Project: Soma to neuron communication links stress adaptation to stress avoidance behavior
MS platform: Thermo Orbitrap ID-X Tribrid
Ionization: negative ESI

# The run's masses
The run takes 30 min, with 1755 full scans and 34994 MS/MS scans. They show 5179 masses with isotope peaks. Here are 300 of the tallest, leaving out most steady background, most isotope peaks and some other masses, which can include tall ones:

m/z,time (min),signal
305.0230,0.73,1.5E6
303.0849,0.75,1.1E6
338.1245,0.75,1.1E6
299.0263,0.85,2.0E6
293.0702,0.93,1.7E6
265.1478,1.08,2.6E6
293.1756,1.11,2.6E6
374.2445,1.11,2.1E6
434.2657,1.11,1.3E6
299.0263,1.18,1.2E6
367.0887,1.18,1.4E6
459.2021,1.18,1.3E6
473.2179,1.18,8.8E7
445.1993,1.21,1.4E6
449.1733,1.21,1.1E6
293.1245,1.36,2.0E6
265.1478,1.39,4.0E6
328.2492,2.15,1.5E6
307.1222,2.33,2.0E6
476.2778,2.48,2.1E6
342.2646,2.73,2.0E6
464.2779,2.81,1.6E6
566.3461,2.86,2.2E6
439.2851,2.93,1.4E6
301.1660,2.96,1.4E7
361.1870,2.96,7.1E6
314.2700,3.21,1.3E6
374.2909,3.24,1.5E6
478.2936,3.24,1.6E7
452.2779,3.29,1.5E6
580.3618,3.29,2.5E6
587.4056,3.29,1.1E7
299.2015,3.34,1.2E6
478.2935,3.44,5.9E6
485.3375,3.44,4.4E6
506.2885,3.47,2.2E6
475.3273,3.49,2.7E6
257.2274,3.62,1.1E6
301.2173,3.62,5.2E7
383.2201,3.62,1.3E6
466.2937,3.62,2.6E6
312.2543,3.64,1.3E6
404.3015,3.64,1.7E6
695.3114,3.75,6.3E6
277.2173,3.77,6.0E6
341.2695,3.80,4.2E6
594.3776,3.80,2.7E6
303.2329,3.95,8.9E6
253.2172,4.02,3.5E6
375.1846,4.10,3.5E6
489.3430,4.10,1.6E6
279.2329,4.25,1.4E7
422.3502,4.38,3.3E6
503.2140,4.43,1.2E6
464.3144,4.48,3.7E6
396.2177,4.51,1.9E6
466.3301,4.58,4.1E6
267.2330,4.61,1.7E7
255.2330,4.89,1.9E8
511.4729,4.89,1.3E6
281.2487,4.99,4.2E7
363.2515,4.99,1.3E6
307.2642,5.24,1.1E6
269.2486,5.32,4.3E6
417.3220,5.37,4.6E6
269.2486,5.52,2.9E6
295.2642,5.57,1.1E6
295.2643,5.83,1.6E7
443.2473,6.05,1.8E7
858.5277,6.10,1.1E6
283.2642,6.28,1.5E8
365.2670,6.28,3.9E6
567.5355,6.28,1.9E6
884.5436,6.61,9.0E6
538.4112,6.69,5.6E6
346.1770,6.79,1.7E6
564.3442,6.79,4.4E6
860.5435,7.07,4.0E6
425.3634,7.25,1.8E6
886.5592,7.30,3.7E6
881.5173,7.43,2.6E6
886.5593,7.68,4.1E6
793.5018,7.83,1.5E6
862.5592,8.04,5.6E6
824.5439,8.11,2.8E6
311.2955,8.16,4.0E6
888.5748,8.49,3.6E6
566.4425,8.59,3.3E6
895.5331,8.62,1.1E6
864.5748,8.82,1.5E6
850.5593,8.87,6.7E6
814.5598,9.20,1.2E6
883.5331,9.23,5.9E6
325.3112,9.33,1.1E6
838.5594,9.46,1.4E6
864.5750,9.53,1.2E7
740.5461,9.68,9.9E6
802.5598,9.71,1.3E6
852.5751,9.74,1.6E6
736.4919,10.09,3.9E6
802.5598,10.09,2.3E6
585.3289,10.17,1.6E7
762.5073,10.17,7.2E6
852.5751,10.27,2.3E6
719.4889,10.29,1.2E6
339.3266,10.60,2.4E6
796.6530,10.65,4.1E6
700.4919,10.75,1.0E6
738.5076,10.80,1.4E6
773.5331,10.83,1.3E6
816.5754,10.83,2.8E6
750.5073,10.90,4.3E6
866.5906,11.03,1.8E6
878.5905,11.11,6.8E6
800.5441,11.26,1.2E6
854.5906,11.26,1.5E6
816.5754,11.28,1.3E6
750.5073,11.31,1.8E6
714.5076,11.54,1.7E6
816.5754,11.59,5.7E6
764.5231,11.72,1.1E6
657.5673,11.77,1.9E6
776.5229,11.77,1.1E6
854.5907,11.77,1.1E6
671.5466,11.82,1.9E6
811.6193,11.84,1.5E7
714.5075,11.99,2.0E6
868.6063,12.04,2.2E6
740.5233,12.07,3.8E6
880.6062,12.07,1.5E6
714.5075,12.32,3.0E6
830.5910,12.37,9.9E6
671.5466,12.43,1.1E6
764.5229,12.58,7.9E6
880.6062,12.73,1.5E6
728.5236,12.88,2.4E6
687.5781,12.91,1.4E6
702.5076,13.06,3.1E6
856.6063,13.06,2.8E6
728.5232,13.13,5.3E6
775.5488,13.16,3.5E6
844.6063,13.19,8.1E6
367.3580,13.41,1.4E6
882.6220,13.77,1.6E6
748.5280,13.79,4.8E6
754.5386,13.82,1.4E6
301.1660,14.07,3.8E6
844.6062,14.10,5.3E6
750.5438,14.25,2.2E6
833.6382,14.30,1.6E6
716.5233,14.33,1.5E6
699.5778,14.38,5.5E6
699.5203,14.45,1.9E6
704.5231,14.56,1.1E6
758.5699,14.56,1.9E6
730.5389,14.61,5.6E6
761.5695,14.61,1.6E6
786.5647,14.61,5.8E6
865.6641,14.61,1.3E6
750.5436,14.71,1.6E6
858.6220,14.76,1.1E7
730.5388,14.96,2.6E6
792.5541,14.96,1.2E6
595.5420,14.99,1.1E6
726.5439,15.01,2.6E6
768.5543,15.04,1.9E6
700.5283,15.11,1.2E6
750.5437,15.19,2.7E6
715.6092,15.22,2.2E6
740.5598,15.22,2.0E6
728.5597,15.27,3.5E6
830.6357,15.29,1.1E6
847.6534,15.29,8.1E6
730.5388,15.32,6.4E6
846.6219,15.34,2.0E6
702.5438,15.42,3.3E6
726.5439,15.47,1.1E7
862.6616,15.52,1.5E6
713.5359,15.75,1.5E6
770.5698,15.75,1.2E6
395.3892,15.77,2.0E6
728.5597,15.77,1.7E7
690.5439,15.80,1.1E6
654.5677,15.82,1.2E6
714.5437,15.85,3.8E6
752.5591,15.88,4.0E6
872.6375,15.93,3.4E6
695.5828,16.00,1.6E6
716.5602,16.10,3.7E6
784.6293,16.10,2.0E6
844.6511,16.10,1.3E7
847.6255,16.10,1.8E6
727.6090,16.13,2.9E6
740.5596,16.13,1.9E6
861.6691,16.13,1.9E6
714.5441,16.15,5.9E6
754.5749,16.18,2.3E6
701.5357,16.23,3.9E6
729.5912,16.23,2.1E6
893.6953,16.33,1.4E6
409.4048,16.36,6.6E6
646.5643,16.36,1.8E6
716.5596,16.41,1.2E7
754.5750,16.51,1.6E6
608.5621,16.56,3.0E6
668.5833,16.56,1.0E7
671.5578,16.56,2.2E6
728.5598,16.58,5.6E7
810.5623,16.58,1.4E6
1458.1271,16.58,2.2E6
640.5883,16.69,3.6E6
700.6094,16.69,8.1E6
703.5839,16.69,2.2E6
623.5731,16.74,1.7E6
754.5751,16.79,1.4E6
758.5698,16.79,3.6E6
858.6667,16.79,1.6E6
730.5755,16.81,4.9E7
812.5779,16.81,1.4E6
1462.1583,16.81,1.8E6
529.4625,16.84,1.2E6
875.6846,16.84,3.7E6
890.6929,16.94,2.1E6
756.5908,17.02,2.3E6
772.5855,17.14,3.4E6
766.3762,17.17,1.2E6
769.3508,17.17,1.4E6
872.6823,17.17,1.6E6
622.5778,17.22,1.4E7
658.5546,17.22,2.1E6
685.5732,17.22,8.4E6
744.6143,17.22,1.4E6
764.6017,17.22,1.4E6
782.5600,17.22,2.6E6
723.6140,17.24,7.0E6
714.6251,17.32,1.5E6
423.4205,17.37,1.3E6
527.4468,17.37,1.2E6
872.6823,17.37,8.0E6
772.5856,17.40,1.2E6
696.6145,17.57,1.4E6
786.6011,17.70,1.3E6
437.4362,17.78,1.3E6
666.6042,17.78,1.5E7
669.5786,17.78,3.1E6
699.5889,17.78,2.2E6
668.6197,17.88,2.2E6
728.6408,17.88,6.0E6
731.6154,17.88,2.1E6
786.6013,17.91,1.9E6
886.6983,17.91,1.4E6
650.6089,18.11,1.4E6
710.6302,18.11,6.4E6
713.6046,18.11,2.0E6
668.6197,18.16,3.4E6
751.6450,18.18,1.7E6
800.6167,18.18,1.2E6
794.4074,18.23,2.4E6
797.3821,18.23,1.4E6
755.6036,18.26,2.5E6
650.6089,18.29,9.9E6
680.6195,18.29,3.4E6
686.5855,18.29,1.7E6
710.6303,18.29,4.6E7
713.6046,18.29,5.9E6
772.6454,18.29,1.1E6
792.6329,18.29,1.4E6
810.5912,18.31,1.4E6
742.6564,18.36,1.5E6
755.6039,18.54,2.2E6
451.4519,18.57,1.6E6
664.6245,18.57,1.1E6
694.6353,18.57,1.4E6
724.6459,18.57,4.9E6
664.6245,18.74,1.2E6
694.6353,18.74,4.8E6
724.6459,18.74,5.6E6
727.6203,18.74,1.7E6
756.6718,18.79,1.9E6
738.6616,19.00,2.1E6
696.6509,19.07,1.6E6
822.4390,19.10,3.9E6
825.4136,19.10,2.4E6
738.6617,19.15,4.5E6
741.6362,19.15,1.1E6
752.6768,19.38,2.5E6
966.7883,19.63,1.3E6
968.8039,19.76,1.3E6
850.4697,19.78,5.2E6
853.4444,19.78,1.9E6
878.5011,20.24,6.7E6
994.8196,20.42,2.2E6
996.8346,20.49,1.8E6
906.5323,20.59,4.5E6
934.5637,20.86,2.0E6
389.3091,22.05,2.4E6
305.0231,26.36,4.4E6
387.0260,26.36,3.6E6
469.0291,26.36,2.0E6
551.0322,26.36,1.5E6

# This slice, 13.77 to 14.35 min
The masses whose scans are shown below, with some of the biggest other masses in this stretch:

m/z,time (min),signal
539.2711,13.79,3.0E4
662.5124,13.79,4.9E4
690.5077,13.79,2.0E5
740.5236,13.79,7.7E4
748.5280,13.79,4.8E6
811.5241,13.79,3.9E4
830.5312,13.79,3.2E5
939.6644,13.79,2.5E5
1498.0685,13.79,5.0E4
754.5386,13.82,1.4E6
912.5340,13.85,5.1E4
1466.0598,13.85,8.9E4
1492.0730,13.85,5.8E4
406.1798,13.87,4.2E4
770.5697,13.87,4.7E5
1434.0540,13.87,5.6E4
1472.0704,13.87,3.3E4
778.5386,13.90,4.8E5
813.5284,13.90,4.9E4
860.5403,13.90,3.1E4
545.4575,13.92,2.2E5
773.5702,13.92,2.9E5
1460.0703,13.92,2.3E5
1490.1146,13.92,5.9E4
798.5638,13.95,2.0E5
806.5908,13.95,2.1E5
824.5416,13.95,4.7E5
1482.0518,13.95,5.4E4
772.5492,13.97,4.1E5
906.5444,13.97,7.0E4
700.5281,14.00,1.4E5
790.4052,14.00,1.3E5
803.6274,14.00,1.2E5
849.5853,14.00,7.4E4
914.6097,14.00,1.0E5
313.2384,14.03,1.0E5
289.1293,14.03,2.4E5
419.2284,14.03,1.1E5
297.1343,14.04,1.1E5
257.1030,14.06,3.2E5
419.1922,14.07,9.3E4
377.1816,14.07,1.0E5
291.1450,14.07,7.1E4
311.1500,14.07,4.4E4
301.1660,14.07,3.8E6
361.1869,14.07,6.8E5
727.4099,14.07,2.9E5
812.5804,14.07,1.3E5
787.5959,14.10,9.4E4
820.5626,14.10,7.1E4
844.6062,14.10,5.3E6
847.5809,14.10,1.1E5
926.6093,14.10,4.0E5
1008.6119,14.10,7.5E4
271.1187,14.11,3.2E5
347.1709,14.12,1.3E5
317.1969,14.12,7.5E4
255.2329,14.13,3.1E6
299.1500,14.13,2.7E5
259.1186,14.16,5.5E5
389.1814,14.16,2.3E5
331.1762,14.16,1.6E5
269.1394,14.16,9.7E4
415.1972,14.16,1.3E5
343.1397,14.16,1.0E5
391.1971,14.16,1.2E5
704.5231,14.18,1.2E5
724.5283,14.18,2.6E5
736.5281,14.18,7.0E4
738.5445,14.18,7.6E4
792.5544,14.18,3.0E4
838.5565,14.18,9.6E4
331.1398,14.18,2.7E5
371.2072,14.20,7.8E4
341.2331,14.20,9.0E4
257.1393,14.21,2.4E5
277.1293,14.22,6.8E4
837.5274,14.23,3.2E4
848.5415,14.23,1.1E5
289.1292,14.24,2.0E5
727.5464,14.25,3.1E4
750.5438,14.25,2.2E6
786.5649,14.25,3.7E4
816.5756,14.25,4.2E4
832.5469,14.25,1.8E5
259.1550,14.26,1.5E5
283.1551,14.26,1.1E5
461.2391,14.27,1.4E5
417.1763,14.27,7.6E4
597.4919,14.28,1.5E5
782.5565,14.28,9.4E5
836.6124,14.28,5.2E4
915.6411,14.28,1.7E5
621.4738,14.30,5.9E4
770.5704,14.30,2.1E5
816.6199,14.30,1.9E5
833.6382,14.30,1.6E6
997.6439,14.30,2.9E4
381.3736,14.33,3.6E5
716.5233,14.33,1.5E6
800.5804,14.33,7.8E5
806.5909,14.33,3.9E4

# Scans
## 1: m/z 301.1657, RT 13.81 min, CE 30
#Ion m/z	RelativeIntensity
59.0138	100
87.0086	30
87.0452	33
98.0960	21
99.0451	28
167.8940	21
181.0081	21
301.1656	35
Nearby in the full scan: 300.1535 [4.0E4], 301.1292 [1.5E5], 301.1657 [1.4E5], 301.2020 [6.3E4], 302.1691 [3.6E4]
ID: The ion is C15H25O6-.
Peak assignments:
  301.1656 precursor
  99.0451 C5H7O2-
  87.0452 C4H7O2-
  87.0086 C3H3O3-
  59.0138 C2H3O2-

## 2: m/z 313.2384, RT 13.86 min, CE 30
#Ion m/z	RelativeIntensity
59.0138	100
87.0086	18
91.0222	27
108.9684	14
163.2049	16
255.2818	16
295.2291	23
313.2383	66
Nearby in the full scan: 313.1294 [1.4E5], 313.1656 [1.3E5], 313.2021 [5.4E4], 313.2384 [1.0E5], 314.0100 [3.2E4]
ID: Ion formula probably C18H33O4-. The spectrum may be mixed.
Peak assignments:
  313.2383 precursor
  87.0086 C3H3O3-
  59.0138 C2H3O2-

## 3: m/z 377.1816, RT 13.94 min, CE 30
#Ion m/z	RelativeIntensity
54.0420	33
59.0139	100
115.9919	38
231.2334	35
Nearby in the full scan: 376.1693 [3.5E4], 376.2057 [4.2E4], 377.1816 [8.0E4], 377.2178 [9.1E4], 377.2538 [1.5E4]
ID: The ion is C17H29O9-. This scan alone may not settle the call. Much of the strong signal is not assigned to this ion. The spectrum may be mixed.

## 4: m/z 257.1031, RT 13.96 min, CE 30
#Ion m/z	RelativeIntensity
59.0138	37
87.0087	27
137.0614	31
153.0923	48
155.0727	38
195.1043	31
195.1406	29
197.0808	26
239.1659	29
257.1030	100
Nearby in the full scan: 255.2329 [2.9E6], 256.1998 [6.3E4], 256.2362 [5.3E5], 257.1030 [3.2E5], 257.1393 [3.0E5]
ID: The ion is C12H17O6-. This scan alone may not settle the call. The spectrum may be mixed.

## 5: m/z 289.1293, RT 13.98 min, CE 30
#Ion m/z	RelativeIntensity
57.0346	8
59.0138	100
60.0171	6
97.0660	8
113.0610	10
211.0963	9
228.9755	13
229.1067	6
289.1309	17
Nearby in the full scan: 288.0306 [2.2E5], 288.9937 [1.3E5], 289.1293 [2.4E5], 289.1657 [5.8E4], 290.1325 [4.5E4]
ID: Ion formula probably C13H21O7-. The spectrum may be mixed.
Peak assignments:
  289.1309 precursor
  113.0610 C6H9O2-
  97.0660 C6H9O-
  59.0138 C2H3O2-
  57.0346 C3H5O-

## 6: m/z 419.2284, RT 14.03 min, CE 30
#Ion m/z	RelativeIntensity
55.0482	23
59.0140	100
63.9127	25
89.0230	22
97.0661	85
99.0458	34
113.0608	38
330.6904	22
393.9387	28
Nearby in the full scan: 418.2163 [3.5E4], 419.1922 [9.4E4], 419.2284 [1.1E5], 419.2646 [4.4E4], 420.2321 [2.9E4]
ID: The ion is C20H35O9-. This scan alone may not settle the call. The spectrum may be mixed.
Peak assignments:
  113.0608 C6H9O2-
  99.0458 C5H7O2-
  97.0661 C6H9O-
  59.0140 C2H3O2-

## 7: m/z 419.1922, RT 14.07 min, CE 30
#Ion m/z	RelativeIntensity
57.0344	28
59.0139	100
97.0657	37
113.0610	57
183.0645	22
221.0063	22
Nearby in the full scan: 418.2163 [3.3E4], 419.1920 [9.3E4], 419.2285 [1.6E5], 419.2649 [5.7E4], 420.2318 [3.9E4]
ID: Ion formula probably C19H31O10-. This scan alone may not settle the call. The spectrum may be mixed.
Peak assignments:
  113.0610 C6H9O2-
  97.0657 C6H9O-
  59.0139 C2H3O2-
  57.0344 C3H5O-

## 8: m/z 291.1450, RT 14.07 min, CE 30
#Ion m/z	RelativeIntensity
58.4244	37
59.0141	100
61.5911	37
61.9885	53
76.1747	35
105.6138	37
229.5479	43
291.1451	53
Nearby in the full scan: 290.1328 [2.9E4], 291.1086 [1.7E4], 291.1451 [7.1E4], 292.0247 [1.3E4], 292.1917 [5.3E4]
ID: The ion is C13H23O7-. This ion alone may not settle the call. Much of the strong signal is not assigned to this ion.

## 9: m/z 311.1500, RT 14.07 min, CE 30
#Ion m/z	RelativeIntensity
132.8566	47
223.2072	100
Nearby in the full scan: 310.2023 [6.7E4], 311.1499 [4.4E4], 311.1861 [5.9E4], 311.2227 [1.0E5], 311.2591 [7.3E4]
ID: Ion formula probably C16H23O6-. This ion alone may not settle the call. The spectrum may be mixed.

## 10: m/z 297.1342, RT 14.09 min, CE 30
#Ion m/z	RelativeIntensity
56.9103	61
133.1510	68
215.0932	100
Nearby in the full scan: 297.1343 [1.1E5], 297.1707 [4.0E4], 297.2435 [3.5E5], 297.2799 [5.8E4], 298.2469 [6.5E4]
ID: Ion formula probably C15H21O6-. This scan alone may not settle the call. The spectrum may be mixed.

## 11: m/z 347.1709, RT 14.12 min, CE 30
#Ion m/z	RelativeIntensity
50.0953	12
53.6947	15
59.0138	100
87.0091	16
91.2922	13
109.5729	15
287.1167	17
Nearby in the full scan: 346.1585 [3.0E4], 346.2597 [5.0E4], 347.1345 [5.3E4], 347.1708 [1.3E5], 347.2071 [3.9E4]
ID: The ion is C16H27O8-. The spectrum may be mixed.
Peak assignments:
  87.0091 C3H3O3-
  59.0138 C2H3O2-

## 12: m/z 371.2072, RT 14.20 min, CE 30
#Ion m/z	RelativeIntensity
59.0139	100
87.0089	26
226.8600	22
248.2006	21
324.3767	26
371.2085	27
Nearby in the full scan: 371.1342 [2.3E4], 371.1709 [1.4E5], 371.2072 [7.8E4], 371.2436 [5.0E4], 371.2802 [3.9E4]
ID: The ion is C19H31O7-.
Peak assignments:
  371.2085 precursor
  87.0089 C3H3O3-
  59.0139 C2H3O2-

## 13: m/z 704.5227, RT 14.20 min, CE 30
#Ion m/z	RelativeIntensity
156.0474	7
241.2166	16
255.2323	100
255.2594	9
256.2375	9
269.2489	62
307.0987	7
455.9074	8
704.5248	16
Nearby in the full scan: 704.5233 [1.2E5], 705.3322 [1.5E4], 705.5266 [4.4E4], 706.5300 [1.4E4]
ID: Lipid PE 33:0 (C38H76NO8P, [M-H]-); chains and positions are not fixed.
Peak assignments:
  704.5248 precursor
  269.2489 C17H33O2-
  255.2323 C16H31O2-
  241.2166 C15H29O2-

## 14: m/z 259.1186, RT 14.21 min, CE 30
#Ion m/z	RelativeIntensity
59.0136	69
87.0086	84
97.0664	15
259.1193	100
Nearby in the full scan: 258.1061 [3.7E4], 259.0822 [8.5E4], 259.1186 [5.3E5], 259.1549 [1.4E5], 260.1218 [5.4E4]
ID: The ion is C12H19O6-.
Peak assignments:
  259.1193 precursor
  97.0664 C6H9O-
  87.0086 C3H3O3-
  59.0136 C2H3O2-

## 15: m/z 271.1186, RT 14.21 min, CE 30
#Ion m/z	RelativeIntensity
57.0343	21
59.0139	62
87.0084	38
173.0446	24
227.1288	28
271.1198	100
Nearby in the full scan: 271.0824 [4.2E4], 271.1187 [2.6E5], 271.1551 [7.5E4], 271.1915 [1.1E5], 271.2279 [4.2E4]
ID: The ion is C13H19O6-.
Peak assignments:
  271.1198 precursor
  227.1288 C12H19O4- (loss of CO2)
  173.0446 C7H9O5- (loss of C6H10O)
  87.0084 C3H3O3-
  59.0139 C2H3O2-
  57.0343 C3H5O-

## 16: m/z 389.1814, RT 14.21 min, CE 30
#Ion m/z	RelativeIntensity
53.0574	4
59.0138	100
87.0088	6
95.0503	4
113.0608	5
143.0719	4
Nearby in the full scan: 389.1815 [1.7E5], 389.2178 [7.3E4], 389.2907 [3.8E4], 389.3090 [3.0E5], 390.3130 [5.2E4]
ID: The ion is C18H29O9-.
Peak assignments:
  143.0719 C7H11O3-
  113.0608 C6H9O2-
  87.0088 C3H3O3-
  59.0138 C2H3O2-

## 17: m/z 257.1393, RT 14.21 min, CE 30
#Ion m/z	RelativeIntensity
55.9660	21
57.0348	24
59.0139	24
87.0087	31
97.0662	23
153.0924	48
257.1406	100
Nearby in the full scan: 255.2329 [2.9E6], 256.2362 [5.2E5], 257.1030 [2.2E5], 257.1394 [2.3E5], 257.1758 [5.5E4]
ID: The ion is C13H21O5-.
Peak assignments:
  257.1406 precursor
  153.0924 C9H13O2-
  97.0662 C6H9O-
  87.0087 C3H3O3-
  59.0139 C2H3O2-
  57.0348 C3H5O-

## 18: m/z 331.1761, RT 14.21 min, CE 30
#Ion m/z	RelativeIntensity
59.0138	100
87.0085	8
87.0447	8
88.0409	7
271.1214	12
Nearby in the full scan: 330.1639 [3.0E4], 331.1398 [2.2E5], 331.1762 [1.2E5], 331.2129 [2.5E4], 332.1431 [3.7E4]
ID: The ion is C16H27O7-.
Peak assignments:
  87.0447 C4H7O2-
  87.0085 C3H3O3-
  59.0138 C2H3O2-

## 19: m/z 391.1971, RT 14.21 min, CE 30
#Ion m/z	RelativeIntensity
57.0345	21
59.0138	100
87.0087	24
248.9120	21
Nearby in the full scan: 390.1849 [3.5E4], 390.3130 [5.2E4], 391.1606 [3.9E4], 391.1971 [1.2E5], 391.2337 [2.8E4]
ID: The ion is C18H31O9-.
Peak assignments:
  87.0087 C3H3O3-
  59.0138 C2H3O2-
  57.0345 C3H5O-

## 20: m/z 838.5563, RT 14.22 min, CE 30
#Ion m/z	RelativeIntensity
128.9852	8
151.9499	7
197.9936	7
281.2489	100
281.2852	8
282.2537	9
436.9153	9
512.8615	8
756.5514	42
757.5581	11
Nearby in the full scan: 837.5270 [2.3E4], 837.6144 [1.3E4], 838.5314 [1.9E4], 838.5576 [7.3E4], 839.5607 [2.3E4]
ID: Ion formula probably C44H82NNaO10P-. This ion alone may not settle the call.
Peak assignments:
  756.5514 C40H80NNaO8P- (loss of C4H2O2)
  281.2852 C19H37O-
  281.2489 C18H33O2-
  197.9936 C5H6NNaO4P-

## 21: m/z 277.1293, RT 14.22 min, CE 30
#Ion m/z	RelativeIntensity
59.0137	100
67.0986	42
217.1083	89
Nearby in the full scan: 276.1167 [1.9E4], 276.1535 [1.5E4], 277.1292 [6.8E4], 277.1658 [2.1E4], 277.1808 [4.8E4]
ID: The ion is C12H21O7-.
Peak assignments:
  217.1083 C10H17O5- (loss of C2H4O2)
  59.0137 C2H3O2-

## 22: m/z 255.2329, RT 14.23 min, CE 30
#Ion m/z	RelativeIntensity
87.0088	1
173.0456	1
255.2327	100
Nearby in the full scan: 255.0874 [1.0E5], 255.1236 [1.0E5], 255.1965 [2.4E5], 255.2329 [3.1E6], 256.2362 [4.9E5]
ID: Ion formula probably C16H31O2-. This scan alone may not settle the call.

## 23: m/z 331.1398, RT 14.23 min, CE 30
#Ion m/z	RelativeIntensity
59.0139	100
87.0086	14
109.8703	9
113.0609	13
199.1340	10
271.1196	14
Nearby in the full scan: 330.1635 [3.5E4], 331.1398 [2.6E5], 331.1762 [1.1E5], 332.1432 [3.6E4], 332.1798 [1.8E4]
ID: The ion is C15H23O8-.
Peak assignments:
  271.1196 C13H19O6- (loss of C2H4O2)
  199.1340 C11H19O3-
  113.0609 C6H9O2-
  87.0086 C3H3O3-
  59.0139 C2H3O2-

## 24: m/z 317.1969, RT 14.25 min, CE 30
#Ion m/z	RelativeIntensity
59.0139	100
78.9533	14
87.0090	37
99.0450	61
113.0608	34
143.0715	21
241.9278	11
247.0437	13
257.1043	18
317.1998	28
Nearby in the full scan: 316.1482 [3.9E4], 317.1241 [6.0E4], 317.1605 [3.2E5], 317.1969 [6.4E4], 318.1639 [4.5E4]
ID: The ion is C16H29O6-.
Peak assignments:
  317.1998 precursor
  143.0715 C7H11O3-
  113.0608 C6H9O2-
  99.0450 C5H7O2-
  87.0090 C3H3O3-
  59.0139 C2H3O2-

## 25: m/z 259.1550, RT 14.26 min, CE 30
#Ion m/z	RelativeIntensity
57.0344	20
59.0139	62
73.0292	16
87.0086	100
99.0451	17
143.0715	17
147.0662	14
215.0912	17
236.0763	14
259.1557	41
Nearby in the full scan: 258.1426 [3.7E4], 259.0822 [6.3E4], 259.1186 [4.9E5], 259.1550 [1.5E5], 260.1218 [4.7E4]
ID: The ion is C13H23O5-.
Peak assignments:
  259.1557 precursor
  147.0662 C6H11O4-
  143.0715 C7H11O3-
  99.0451 C5H7O2-
  87.0086 C3H3O3-
  73.0292 C3H5O2-
  59.0139 C2H3O2-
  57.0344 C3H5O-

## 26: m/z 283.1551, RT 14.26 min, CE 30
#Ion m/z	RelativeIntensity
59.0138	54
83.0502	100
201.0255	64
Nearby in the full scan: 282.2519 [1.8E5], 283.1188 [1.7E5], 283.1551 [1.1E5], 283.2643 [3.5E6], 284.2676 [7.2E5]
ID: The ion is C15H23O5-.
Peak assignments:
  83.0502 C5H7O-
  59.0138 C2H3O2-

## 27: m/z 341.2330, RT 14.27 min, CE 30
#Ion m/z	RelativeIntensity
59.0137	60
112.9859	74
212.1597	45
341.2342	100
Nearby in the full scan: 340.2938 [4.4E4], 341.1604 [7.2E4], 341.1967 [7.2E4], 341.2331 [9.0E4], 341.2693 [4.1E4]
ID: Ion formula probably C19H33O5-. This scan alone may not settle the call. The spectrum may be mixed.

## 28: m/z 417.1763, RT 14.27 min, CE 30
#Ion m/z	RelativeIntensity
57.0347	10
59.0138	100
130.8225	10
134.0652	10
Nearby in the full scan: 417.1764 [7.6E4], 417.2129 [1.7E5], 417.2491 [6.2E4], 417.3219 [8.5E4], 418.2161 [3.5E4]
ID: The ion is C19H29O10-.
Peak assignments:
  59.0138 C2H3O2-
  57.0347 C3H5O-

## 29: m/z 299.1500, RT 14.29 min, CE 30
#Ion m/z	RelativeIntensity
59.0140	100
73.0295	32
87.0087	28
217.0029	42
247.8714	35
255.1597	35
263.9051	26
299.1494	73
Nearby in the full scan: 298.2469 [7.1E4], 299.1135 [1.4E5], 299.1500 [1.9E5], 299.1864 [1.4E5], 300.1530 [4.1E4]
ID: Ion formula probably C15H23O6-. This scan alone may not settle the call. The spectrum may be mixed.
Peak assignments:
  299.1494 precursor
  255.1597 C14H23O4- (loss of CO2)
  87.0087 C3H3O3-
  73.0295 C3H5O2-
  59.0140 C2H3O2-

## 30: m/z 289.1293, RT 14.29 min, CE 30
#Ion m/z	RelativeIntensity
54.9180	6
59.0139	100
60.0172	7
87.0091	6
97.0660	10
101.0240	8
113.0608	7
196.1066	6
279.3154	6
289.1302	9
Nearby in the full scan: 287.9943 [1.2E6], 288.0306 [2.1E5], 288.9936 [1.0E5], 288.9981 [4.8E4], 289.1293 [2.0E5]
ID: Ion formula probably C13H21O7-. The spectrum may be mixed.
Peak assignments:
  289.1302 precursor
  113.0608 C6H9O2-
  101.0240 C4H5O3-
  97.0660 C6H9O-
  87.0091 C3H3O3-
  59.0139 C2H3O2-

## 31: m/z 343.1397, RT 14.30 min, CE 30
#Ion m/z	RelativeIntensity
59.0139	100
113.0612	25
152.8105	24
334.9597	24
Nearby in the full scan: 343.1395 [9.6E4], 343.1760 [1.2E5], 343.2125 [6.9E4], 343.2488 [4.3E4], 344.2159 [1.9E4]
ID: Ion formula probably C16H23O8-. The spectrum may be mixed.
Peak assignments:
  113.0612 C6H9O2-
  59.0139 C2H3O2-

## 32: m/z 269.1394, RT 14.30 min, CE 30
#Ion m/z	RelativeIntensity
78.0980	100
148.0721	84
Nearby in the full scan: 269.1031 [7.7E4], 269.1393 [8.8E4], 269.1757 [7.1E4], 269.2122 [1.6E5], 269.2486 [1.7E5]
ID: Ion formula probably C14H21O5-. This scan alone may not settle the call. The spectrum may be mixed.

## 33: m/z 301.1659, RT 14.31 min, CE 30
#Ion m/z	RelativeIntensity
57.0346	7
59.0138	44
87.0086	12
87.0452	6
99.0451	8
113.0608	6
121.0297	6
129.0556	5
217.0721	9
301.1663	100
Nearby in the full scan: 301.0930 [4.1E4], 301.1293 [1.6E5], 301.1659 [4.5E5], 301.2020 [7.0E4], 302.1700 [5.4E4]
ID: The ion is C15H25O6-. This scan alone may not settle the call.
Peak assignments:
  301.1663 precursor
  217.0721 C9H13O6- (loss of C6H12)
  129.0556 C6H9O3-
  121.0297 C7H5O2-
  113.0608 C6H9O2-
  99.0451 C5H7O2-
  87.0452 C4H7O2-
  87.0086 C3H3O3-
  59.0138 C2H3O2-
  57.0346 C3H5O-

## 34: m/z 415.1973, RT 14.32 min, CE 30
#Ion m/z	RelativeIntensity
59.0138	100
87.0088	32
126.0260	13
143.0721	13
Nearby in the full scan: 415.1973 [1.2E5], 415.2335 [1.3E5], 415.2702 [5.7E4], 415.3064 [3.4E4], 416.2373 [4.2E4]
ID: Ion formula probably C20H31O9-. The spectrum may be mixed.
Peak assignments:
  143.0721 C7H11O3-
  87.0088 C3H3O3-
  59.0138 C2H3O2-

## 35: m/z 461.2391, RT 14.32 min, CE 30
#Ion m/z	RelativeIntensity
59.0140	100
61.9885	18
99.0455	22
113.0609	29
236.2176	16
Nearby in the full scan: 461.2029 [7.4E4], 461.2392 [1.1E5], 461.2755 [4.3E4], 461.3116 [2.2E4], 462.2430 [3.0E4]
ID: Ion formula probably C22H37O10-. The spectrum may be mixed.
Peak assignments:
  113.0609 C6H9O2-
  99.0455 C5H7O2-
  59.0140 C2H3O2-

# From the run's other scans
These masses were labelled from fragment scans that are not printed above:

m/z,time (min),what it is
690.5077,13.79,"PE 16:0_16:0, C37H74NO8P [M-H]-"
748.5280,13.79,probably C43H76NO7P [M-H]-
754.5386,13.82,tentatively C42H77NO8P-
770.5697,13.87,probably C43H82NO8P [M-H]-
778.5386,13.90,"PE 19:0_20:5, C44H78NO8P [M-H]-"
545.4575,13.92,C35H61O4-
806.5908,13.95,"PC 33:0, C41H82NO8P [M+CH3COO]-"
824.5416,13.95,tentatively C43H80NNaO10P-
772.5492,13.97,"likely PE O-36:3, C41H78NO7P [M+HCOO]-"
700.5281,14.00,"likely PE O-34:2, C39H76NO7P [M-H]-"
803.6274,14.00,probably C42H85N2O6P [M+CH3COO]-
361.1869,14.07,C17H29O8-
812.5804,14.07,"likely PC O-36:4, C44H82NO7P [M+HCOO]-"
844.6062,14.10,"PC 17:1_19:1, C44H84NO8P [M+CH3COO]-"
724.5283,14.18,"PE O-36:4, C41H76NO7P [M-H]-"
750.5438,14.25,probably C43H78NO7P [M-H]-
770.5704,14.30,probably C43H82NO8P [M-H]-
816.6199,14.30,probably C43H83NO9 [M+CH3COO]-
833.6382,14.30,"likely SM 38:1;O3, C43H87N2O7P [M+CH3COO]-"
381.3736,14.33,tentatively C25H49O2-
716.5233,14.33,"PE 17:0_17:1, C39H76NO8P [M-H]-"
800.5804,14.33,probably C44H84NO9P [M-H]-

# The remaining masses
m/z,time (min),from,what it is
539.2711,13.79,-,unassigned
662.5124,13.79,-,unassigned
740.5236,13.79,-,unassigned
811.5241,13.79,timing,probably [M+NO3]- of the molecule that gives 748.5280 (C43H76NO7P)
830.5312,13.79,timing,probably [M-H+CH3COONa]- of the molecule that gives 748.5280 (C43H76NO7P)
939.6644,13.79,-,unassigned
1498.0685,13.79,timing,probably [2M-H]- of the molecule that gives 748.5280 (C43H76NO7P)
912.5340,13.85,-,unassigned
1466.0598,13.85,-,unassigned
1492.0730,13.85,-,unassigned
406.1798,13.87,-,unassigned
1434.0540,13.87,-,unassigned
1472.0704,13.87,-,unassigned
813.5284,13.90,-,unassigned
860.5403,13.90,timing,probably [M-H+CH3COONa]- of the molecule that gives 778.5386 (PE 19:0_20:5)
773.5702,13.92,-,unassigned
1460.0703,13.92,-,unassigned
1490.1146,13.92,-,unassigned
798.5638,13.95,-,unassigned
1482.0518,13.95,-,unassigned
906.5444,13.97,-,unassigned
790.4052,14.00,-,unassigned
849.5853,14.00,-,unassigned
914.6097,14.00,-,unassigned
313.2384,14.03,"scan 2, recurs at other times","tentatively C18H33O4- (the spectrum may be mixed) (perhaps background, or a peak's tail)"
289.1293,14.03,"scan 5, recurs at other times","tentatively C13H21O7- (the spectrum may be mixed) (perhaps background, or a peak's tail)"
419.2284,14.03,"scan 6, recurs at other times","probably C20H35O9- (the spectrum may be mixed) (perhaps background, or a peak's tail)"
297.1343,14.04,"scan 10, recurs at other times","tentatively C15H21O6- (the spectrum may be mixed) (perhaps background, or a peak's tail)"
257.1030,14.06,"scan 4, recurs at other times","probably C12H17O6- (the spectrum may be mixed) (perhaps background, or a peak's tail)"
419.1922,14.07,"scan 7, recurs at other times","tentatively C19H31O10- (the spectrum may be mixed) (perhaps background, or a peak's tail)"
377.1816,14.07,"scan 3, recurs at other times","probably C17H29O9- (the spectrum may be mixed) (perhaps background, or a peak's tail)"
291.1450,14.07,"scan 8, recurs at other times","probably C13H23O7- (the spectrum may be mixed) (perhaps background, or a peak's tail)"
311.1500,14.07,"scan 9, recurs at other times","tentatively C16H23O6- (the spectrum may be mixed) (perhaps background, or a peak's tail)"
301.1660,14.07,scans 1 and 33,C15H25O6-
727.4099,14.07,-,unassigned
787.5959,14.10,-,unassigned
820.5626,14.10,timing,probably [M+Cl]- of the molecule that gives 844.6062 (PC 17:1_19:1)
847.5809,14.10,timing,probably [M+NO3]- of the molecule that gives 844.6062 (PC 17:1_19:1)
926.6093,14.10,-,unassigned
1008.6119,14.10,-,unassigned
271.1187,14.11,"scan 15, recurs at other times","C13H19O6- (perhaps background, or a peak's tail)"
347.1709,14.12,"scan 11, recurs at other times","C16H27O8- (the spectrum may be mixed) (perhaps background, or a peak's tail)"
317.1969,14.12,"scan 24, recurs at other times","C16H29O6- (perhaps background, or a peak's tail)"
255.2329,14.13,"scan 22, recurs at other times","tentatively C16H31O2- (perhaps background, or a peak's tail)"
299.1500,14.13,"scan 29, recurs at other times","tentatively C15H23O6- (the spectrum may be mixed) (perhaps background, or a peak's tail)"
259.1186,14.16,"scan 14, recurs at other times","C12H19O6- (perhaps background, or a peak's tail)"
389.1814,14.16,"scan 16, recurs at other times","C18H29O9- (perhaps background, or a peak's tail)"
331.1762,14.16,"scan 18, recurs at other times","C16H27O7- (perhaps background, or a peak's tail)"
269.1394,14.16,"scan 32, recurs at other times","tentatively C14H21O5- (the spectrum may be mixed) (perhaps background, or a peak's tail)"
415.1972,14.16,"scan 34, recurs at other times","tentatively C20H31O9- (the spectrum may be mixed) (perhaps background, or a peak's tail)"
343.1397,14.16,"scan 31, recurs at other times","tentatively C16H23O8- (the spectrum may be mixed) (perhaps background, or a peak's tail)"
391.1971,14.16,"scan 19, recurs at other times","C18H31O9- (perhaps background, or a peak's tail)"
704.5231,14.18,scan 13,"PE 33:0, C38H76NO8P [M-H]-"
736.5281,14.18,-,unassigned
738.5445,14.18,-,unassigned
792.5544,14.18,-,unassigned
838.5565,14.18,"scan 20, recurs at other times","tentatively C44H82NNaO10P- (perhaps background, or a peak's tail)"
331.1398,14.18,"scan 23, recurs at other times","C15H23O8- (perhaps background, or a peak's tail)"
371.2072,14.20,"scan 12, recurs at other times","C19H31O7- (perhaps background, or a peak's tail)"
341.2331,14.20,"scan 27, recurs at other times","tentatively C19H33O5- (the spectrum may be mixed) (perhaps background, or a peak's tail)"
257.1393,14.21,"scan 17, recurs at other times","C13H21O5- (perhaps background, or a peak's tail)"
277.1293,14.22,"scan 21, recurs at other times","C12H21O7- (perhaps background, or a peak's tail)"
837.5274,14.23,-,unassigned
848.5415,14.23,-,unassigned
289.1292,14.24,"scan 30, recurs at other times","tentatively C13H21O7- (the spectrum may be mixed) (perhaps background, or a peak's tail)"
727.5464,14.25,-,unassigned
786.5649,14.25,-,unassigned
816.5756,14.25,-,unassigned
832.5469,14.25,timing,probably [M-H+CH3COONa]- of the molecule that gives 750.5438 (C43H78NO7P)
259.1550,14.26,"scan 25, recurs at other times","C13H23O5- (perhaps background, or a peak's tail)"
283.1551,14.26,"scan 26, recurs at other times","C15H23O5- (perhaps background, or a peak's tail)"
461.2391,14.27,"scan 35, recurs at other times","tentatively C22H37O10- (the spectrum may be mixed) (perhaps background, or a peak's tail)"
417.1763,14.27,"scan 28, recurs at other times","C19H29O10- (perhaps background, or a peak's tail)"
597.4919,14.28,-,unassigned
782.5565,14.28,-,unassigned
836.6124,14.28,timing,probably [M+NO3]- of the molecule that gives 833.6382 (likely SM 38:1;O3)
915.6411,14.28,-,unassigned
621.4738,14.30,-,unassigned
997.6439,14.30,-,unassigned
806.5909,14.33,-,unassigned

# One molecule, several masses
- At 13.79 min, 4 masses probably come from one molecule, C43H76NO7P: 748.5280 [M-H]-, 811.5241 [M+NO3]-, 830.5312 [M-H+CH3COONa]- and 1498.0685 [2M-H]-.
- At 13.90 min, 2 masses probably come from one molecule, PE 19:0_20:5 (C44H78NO8P): 778.5386 [M-H]- and 860.5403 [M-H+CH3COONa]-.
- At 14.10 min, 3 masses probably come from one molecule, PC 17:1_19:1 (C44H84NO8P): 844.6062 [M+CH3COO]-, 820.5626 [M+Cl]- and 847.5809 [M+NO3]-.
- At 14.25 min, 2 masses probably come from one molecule, C43H78NO7P: 750.5438 [M-H]- and 832.5469 [M-H+CH3COONa]-.
- At 14.30 min, 2 masses probably come from one molecule, likely SM 38:1;O3 (C43H87N2O7P): 833.6382 [M+CH3COO]- and 836.6124 [M+NO3]-.